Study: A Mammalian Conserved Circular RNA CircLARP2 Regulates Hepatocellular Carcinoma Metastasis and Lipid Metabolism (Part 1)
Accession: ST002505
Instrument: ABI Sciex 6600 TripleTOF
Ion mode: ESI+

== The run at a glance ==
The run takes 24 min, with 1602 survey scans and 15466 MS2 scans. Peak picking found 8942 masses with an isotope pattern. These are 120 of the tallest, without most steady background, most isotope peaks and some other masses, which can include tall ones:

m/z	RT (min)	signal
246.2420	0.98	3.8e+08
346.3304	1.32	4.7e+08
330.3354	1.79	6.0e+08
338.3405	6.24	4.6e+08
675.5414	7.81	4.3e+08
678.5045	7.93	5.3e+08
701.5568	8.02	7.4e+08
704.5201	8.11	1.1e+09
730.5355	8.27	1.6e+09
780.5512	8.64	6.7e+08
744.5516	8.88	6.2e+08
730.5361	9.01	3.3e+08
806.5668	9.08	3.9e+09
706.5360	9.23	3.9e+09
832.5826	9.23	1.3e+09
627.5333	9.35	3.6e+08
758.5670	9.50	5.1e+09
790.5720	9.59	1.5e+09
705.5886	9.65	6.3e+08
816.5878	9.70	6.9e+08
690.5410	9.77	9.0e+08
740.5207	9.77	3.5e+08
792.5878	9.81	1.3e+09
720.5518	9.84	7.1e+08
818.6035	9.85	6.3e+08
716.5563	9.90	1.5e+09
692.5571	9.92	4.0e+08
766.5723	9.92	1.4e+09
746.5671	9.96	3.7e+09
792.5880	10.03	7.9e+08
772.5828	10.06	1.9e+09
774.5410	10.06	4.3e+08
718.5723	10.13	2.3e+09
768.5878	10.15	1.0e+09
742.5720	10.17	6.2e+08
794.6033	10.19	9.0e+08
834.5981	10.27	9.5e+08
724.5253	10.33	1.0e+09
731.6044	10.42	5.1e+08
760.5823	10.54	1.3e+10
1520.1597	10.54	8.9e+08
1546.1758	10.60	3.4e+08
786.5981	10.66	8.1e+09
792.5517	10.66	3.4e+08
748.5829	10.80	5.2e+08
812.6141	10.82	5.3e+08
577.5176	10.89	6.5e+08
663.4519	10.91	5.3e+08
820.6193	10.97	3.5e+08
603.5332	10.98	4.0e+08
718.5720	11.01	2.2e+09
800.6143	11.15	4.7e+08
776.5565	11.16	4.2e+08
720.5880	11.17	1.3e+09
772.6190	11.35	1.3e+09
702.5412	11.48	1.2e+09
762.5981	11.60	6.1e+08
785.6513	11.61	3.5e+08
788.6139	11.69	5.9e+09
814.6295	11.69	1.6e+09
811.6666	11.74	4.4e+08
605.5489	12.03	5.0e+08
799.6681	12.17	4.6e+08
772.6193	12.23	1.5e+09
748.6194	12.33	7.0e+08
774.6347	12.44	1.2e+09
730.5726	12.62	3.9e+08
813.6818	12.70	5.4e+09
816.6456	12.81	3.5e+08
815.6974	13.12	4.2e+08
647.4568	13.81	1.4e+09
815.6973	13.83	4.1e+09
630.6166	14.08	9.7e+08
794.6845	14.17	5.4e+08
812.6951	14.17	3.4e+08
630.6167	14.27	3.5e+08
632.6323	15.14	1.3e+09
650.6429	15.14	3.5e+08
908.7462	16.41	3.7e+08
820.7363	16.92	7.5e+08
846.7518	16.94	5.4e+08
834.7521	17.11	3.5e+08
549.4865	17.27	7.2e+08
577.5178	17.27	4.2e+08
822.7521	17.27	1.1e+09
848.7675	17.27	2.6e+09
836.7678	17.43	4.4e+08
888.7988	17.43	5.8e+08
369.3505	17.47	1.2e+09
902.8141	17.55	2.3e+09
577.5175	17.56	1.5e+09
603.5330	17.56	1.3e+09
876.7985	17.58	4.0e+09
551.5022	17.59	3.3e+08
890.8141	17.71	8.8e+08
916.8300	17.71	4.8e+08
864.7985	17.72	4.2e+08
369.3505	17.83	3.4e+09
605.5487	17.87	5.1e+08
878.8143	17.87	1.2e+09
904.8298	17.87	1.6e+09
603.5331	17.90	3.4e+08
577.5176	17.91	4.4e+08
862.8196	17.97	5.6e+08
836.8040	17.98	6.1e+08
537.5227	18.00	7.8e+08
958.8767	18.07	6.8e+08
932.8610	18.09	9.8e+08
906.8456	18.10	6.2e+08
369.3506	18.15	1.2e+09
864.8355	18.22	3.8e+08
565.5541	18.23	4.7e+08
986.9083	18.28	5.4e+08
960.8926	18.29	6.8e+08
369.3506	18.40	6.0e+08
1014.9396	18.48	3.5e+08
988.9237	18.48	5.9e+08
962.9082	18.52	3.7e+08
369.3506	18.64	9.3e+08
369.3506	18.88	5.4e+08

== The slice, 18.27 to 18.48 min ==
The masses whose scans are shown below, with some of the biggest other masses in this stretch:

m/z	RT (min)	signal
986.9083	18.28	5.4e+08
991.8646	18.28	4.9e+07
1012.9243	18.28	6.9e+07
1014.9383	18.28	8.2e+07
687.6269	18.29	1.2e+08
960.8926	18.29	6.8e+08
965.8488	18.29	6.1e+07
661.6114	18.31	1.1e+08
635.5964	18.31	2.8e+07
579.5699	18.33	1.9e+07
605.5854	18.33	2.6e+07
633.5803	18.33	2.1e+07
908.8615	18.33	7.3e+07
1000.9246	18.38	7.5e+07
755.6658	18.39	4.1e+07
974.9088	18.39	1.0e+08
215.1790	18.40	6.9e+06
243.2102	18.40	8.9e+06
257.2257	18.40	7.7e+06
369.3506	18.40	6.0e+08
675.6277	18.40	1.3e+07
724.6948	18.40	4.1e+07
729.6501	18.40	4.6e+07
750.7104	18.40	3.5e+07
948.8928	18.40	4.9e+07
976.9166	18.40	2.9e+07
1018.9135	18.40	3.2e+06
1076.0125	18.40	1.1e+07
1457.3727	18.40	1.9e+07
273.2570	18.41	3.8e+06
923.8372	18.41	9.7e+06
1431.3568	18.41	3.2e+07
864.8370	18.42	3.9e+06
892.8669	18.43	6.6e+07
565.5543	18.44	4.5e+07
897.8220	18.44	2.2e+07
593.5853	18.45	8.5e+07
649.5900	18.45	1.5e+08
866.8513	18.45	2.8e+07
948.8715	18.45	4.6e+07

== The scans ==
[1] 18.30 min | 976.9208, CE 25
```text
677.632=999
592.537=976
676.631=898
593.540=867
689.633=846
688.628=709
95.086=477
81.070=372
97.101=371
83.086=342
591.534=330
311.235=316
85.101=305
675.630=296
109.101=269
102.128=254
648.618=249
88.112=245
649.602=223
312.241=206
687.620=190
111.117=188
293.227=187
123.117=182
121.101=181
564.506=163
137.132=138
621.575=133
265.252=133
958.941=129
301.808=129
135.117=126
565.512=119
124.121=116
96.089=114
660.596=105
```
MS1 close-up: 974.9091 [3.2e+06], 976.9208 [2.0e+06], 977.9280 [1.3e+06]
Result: By mass alone: 137.132 C10H17+, 135.117 C10H15+, 123.117 C9H15+, 121.101 C9H13+, 111.117 C8H15+, 109.101 C8H13+, 102.128 C6H16N+, 97.101 C7H13+, 95.086 C7H11+, 88.112 C5H14N+, 85.101 C6H13+, 83.086 C6H11+, 81.070 C6H9+. No confident formula. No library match.

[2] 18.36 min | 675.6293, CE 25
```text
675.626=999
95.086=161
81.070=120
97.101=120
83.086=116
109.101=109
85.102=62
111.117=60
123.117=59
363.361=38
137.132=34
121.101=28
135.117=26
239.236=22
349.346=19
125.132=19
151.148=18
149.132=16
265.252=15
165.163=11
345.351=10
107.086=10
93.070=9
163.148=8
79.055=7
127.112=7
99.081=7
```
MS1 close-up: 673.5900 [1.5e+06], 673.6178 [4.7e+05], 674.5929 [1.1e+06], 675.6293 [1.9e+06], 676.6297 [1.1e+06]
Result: Best ion formula, uncertain: C44H83O4+.
Assigned peaks:
79.055 = C6H7+
81.070 = C6H9+
83.086 = C6H11+
85.102 = C6H13+
93.070 = C7H9+
95.086 = C7H11+
97.101 = C7H13+
99.081 = C6H11O+
107.086 = C8H11+
109.101 = C8H13+
111.117 = C8H15+
121.101 = C9H13+
123.117 = C9H15+
125.132 = C9H17+
127.112 = C8H15O+
135.117 = C10H15+
137.132 = C10H17+
149.132 = C11H17+
151.148 = C11H19+
163.148 = C12H19+
165.163 = C12H21+
239.236 = C16H31O+
265.252 = C18H33O+
345.351 = C25H45+
349.346 = C24H45O+
675.626 = precursor

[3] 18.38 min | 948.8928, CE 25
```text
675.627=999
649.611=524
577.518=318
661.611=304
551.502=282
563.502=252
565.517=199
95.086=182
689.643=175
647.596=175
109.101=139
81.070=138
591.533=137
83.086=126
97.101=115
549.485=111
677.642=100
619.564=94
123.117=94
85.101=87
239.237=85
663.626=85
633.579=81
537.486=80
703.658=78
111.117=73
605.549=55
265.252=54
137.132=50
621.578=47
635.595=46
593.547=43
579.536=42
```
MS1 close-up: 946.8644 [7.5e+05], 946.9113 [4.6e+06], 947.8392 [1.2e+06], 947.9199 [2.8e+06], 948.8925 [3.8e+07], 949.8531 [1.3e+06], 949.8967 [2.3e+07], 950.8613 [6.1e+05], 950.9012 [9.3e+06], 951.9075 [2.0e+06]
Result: [M+NH4]+ of TG 57:1, C60H114O6 (rule-based lipid annotation). Sum composition; the individual chains are not resolved.
Assigned peaks:
81.070 = C6H9+
83.086 = C6H11+
85.101 = C6H13+
95.086 = C7H11+
97.101 = C7H13+
109.101 = C8H13+
111.117 = C8H15+
123.117 = C9H15+
137.132 = C10H17+
239.237 = C16H31O+
265.252 = C18H33O+
537.486 = C34H65O4+
551.502 = C35H67O4+
563.502 = C36H67O4+
577.518 = C37H69O4+
579.536 = C37H71O4+
591.533 = C38H71O4+
605.549 = C39H73O4+
619.564 = C40H75O4+
647.596 = C42H79O4+
649.611 = C42H81O4+
675.627 = C44H83O4+
689.643 = C45H85O4+

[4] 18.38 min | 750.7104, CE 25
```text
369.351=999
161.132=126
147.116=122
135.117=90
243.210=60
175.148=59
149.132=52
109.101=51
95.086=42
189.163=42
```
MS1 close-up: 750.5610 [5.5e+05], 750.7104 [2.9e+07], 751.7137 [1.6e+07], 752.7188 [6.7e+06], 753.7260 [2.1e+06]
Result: CE 24:2, C51H88O2, [M+NH4]+; cholesteryl ester by its class-specific fragments. The chain is known only by its carbons and double bonds.
Assigned peaks:
95.086 = C7H11+
109.101 = C8H13+
135.117 = C10H15+
147.116 = C11H15+
149.132 = C11H17+
161.132 = C12H17+
175.148 = C13H19+
189.163 = C14H21+
243.210 = C18H27+
369.351 = C27H45+

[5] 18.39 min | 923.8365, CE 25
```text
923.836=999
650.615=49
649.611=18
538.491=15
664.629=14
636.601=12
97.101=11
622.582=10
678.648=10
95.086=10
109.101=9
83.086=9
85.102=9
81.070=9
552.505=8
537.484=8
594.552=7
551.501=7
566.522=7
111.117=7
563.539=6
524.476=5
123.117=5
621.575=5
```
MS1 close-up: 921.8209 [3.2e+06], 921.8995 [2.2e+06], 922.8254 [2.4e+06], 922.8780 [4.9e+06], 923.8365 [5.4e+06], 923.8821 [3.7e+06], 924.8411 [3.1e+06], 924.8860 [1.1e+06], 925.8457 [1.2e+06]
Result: Best ion formula, uncertain: C59H112NaO5+. Another ion of the same compound would help confirm this.

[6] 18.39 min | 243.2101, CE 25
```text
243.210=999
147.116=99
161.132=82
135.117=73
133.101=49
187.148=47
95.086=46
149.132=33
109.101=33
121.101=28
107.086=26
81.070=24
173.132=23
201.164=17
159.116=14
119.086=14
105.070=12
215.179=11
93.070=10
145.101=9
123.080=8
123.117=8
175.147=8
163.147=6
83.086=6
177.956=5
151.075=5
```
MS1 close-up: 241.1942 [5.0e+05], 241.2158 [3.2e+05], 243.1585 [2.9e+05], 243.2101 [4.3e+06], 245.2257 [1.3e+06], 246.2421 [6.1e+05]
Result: Ion formula C18H27+; adduct and structure open. (p = 1.00).
Assigned peaks:
81.070 = C6H9+
83.086 = C6H11+
93.070 = C7H9+
95.086 = C7H11+
105.070 = C8H9+
107.086 = C8H11+
109.101 = C8H13+
119.086 = C9H11+
121.101 = C9H13+
123.117 = C9H15+
133.101 = C10H13+
135.117 = C10H15+
145.101 = C11H13+ (loss of C7H14)
147.116 = C11H15+ (loss of C7H12)
149.132 = C11H17+ (loss of C7H10)
159.116 = C12H15+ (loss of C6H12)
161.132 = C12H17+ (loss of C6H10)
173.132 = C13H17+ (loss of C5H10)
175.147 = C13H19+ (loss of C5H8)
187.148 = C14H19+ (loss of C4H8)
201.164 = C15H21+ (loss of C3H6)
215.179 = C16H23+ (loss of C2H4)
243.210 = precursor

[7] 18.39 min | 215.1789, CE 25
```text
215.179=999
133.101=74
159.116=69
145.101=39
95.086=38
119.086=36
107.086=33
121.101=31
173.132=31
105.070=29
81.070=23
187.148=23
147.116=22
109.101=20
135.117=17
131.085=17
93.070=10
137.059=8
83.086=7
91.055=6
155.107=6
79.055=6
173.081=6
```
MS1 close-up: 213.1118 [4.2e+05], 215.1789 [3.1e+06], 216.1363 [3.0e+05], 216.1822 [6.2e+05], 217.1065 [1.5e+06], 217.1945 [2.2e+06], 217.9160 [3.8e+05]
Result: Comes out with scan 6, whose fragments include this mass, so it may be a piece formed before the scan. Going by this scan only: Ion formula C16H23+; adduct and structure open. (p = 1.00).
Assigned peaks:
79.055 = C6H7+
81.070 = C6H9+
83.086 = C6H11+
91.055 = C7H7+
93.070 = C7H9+
95.086 = C7H11+
105.070 = C8H9+
107.086 = C8H11+
109.101 = C8H13+
119.086 = C9H11+ (loss of C7H12)
121.101 = C9H13+ (loss of C7H10)
131.085 = C10H11+ (loss of C6H12)
133.101 = C10H13+ (loss of C6H10)
135.117 = C10H15+ (loss of C6H8)
145.101 = C11H13+ (loss of C5H10)
147.116 = C11H15+ (loss of C5H8)
159.116 = C12H15+ (loss of C4H8)
173.132 = C13H17+ (loss of C3H6)
187.148 = C14H19+ (loss of C2H4)
215.179 = precursor

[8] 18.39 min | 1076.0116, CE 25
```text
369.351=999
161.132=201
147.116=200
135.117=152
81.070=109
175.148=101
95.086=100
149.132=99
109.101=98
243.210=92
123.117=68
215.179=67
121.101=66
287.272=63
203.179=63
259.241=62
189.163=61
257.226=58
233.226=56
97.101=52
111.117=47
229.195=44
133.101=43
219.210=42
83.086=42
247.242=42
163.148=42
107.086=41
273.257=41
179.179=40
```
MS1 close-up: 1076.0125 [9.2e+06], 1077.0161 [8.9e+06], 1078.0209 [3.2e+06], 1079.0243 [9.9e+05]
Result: By mass alone: 161.132 C12H17+, 149.132 C11H17+, 147.116 C11H15+, 135.117 C10H15+, 123.117 C9H15+, 121.101 C9H13+, 109.101 C8H13+, 97.101 C7H13+, 95.086 C7H11+, 81.070 C6H9+. No confident formula. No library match.

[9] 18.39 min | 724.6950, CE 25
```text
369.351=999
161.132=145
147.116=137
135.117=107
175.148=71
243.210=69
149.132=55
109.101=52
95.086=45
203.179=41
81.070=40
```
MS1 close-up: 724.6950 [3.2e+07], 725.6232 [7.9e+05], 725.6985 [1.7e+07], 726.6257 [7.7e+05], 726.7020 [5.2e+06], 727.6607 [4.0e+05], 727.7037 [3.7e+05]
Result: cholesteryl ester; CE 22:1; C49H86O2; [M+NH4]+.
Assigned peaks:
81.070 = C6H9+
95.086 = C7H11+
109.101 = C8H13+
135.117 = C10H15+
147.116 = C11H15+
149.132 = C11H17+
161.132 = C12H17+
175.148 = C13H19+
203.179 = C15H23+
243.210 = C18H27+
369.351 = C27H45+

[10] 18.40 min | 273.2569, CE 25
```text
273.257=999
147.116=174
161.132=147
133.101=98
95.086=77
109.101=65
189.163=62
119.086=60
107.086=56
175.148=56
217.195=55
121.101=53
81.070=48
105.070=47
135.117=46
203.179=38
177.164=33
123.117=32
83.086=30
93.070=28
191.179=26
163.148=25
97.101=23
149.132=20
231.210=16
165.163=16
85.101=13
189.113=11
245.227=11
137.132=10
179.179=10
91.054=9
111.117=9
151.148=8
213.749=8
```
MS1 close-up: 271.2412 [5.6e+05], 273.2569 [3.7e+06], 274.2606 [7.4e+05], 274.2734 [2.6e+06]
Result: Ion formula C20H33+; adduct and structure open. (p = 1.00).
Assigned peaks:
81.070 = C6H9+
83.086 = C6H11+
85.101 = C6H13+
91.054 = C7H7+
93.070 = C7H9+
95.086 = C7H11+
97.101 = C7H13+
105.070 = C8H9+
107.086 = C8H11+
109.101 = C8H13+
111.117 = C8H15+
119.086 = C9H11+
121.101 = C9H13+
123.117 = C9H15+
133.101 = C10H13+
135.117 = C10H15+
137.132 = C10H17+
147.116 = C11H15+
149.132 = C11H17+
151.148 = C11H19+
161.132 = C12H17+
163.148 = C12H19+
165.163 = C12H21+
175.148 = C13H19+ (loss of C7H14)
177.164 = C13H21+ (loss of C7H12)
179.179 = C13H23+ (loss of C7H10)
189.163 = C14H21+ (loss of C6H12)
191.179 = C14H23+ (loss of C6H10)
203.179 = C15H23+ (loss of C5H10)
217.195 = C16H25+ (loss of C4H8)
231.210 = C17H27+ (loss of C3H6)
245.227 = C18H29+ (loss of C2H4)
273.257 = precursor

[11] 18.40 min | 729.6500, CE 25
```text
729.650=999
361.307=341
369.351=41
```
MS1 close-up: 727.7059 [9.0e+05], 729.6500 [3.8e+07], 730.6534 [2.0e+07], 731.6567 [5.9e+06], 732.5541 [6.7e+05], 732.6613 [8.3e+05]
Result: Elutes with scan 9, and together they fit one molecule, C49H86O2, as [M+NH4]+ there and [M+Na]+ here. A weak lead: CE 22:1, C49H86O2, [M+Na]+. (p = 0.68).
Assigned peaks:
361.307 = C22H42NaO2+
369.351 = C27H45+
729.650 = precursor

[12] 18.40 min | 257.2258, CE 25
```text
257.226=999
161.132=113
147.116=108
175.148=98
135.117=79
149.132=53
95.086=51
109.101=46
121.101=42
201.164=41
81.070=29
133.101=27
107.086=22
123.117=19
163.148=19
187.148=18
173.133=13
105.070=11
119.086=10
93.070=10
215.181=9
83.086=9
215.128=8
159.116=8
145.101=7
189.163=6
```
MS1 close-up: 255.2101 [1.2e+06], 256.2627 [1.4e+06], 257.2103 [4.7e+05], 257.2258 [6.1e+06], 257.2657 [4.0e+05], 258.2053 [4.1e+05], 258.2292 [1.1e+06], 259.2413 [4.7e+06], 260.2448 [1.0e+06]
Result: Ion formula C19H29+; adduct and structure open. (p = 1.00).
Assigned peaks:
81.070 = C6H9+
83.086 = C6H11+
93.070 = C7H9+
95.086 = C7H11+
105.070 = C8H9+
107.086 = C8H11+
109.101 = C8H13+
119.086 = C9H11+
121.101 = C9H13+
123.117 = C9H15+
133.101 = C10H13+
135.117 = C10H15+
145.101 = C11H13+
147.116 = C11H15+
149.132 = C11H17+
159.116 = C12H15+ (loss of C7H14)
161.132 = C12H17+ (loss of C7H12)
163.148 = C12H19+ (loss of C7H10)
173.133 = C13H17+ (loss of C6H12)
175.148 = C13H19+ (loss of C6H10)
187.148 = C14H19+ (loss of C5H10)
189.163 = C14H21+ (loss of C5H8)
201.164 = C15H21+ (loss of C4H8)
257.226 = precursor

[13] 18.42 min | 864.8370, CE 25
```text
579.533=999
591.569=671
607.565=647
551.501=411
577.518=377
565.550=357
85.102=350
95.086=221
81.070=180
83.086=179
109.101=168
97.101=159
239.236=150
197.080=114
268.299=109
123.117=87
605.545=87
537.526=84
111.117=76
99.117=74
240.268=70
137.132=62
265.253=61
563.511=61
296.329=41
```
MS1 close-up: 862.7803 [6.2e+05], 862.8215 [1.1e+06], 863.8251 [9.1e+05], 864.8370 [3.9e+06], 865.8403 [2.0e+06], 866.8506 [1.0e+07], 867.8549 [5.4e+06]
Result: Best ion formula, uncertain: C55H110NO5+.

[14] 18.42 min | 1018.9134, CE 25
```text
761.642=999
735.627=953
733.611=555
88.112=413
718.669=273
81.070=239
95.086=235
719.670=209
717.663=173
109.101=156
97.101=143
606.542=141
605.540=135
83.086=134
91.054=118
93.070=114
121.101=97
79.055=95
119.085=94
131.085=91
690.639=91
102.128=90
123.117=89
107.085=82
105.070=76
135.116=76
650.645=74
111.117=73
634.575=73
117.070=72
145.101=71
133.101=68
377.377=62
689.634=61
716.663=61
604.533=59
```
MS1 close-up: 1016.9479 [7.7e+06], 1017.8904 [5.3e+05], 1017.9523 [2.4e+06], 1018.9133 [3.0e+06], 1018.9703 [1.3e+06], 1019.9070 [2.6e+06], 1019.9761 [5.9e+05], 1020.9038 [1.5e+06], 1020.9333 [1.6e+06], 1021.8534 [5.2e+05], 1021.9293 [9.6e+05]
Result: Best ion formula, uncertain: C67H120NO5+. Another ion of the same compound would help confirm this. (p = 0.66).
Assigned peaks:
79.055 = C6H7+
81.070 = C6H9+
83.086 = C6H11+
88.112 = C5H14N+
91.054 = C7H7+
93.070 = C7H9+
95.086 = C7H11+
97.101 = C7H13+
102.128 = C6H16N+
105.070 = C8H9+
107.085 = C8H11+
109.101 = C8H13+
111.117 = C8H15+
117.070 = C9H9+
119.085 = C9H11+
121.101 = C9H13+
123.117 = C9H15+
131.085 = C10H11+
133.101 = C10H13+
135.116 = C10H15+
145.101 = C11H13+
377.377 = C26H49O+
605.540 = C38H71NO4+•
650.645 = C42H84NO3+
690.639 = C44H84NO4+
717.663 = C46H87NO4+•
719.670 = C50H87O2+
735.627 = C49H83O4+
761.642 = C51H85O4+

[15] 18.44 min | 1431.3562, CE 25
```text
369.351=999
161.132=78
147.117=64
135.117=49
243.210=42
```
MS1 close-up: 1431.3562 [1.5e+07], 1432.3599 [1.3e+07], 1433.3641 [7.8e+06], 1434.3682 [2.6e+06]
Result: Comes out with scan 9, and the two masses fit one molecule, C49H86O2, as [M+NH4]+ there and [2M+NH4]+ here. A weak lead: CE 22:1, C49H86O2, [2M+NH4]+. Another ion of the same compound would help confirm this. (p = 0.64).
Assigned peaks:
135.117 = C10H15+
147.117 = C11H15+
161.132 = C12H17+
243.210 = C18H27+
369.351 = C27H45+

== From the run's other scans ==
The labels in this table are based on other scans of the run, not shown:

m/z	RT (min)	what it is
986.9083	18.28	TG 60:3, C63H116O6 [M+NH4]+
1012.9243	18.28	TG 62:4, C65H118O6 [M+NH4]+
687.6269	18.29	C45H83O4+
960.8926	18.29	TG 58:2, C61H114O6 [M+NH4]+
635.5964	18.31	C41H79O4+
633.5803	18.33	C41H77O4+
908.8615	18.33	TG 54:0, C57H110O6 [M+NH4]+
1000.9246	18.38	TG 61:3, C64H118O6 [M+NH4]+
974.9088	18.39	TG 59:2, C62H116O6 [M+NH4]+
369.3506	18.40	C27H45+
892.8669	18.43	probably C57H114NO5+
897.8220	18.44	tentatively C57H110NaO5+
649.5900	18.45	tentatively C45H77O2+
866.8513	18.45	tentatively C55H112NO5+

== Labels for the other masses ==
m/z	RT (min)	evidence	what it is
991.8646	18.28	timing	probably [M+Na]+ of the molecule that gives 986.9083 (TG 60:3)
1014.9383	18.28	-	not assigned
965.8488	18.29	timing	probably [M+Na]+ of the molecule that gives 960.8926 (TG 58:2)
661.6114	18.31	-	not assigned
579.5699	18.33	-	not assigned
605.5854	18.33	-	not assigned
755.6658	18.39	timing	probably [M+Na]+ of the molecule that gives 750.7104 (CE 24:2)
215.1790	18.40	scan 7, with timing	C16H23+, probably an in-source fragment of the molecule that gives 243.2102 (C18H27+)
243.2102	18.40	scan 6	C18H27+
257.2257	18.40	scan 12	C19H29+
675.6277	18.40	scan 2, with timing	C44H83O4+, probably an in-source fragment of the molecule that gives 948.8928 (TG 57:1)
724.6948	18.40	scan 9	CE 22:1, C49H86O2 [M+NH4]+
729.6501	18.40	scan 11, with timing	probably [M+Na]+ of the molecule that gives 724.6948 (CE 22:1)
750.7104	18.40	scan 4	CE 24:2, C51H88O2 [M+NH4]+
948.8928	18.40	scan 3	TG 57:1, C60H114O6 [M+NH4]+
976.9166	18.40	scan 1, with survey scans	probably an isotope peak of 974.9088
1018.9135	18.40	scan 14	tentatively C67H120NO5+
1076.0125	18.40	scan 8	not assigned
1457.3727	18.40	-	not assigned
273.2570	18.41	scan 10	C20H33+
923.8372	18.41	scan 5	tentatively C59H112NaO5+
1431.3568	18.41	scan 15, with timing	probably [2M+NH4]+ of the molecule that gives 724.6948 (CE 22:1)
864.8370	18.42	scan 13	tentatively C55H110NO5+
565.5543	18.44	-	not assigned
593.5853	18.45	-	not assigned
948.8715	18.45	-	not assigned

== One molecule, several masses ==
- At 18.28 min, 2 masses probably come from one molecule, TG 60:3 (C63H116O6): 986.9083 [M+NH4]+ and 991.8646 [M+Na]+.
- At 18.29 min, 2 masses probably come from one molecule, TG 58:2 (C61H114O6): 960.8926 [M+NH4]+ and 965.8488 [M+Na]+.
- At 18.40 min, 2 masses probably come from one molecule, TG 57:1 (C60H114O6): 948.8928 [M+NH4]+ and 675.6277 fragment.
- At 18.40 min, 3 masses probably come from one molecule, CE 22:1 (C49H86O2): 724.6948 [M+NH4]+, 729.6501 [M+Na]+ and 1431.3568 [2M+NH4]+.
- At 18.40 min, 2 masses probably come from one molecule, CE 24:2 (C51H88O2): 750.7104 [M+NH4]+ and 755.6658 [M+Na]+.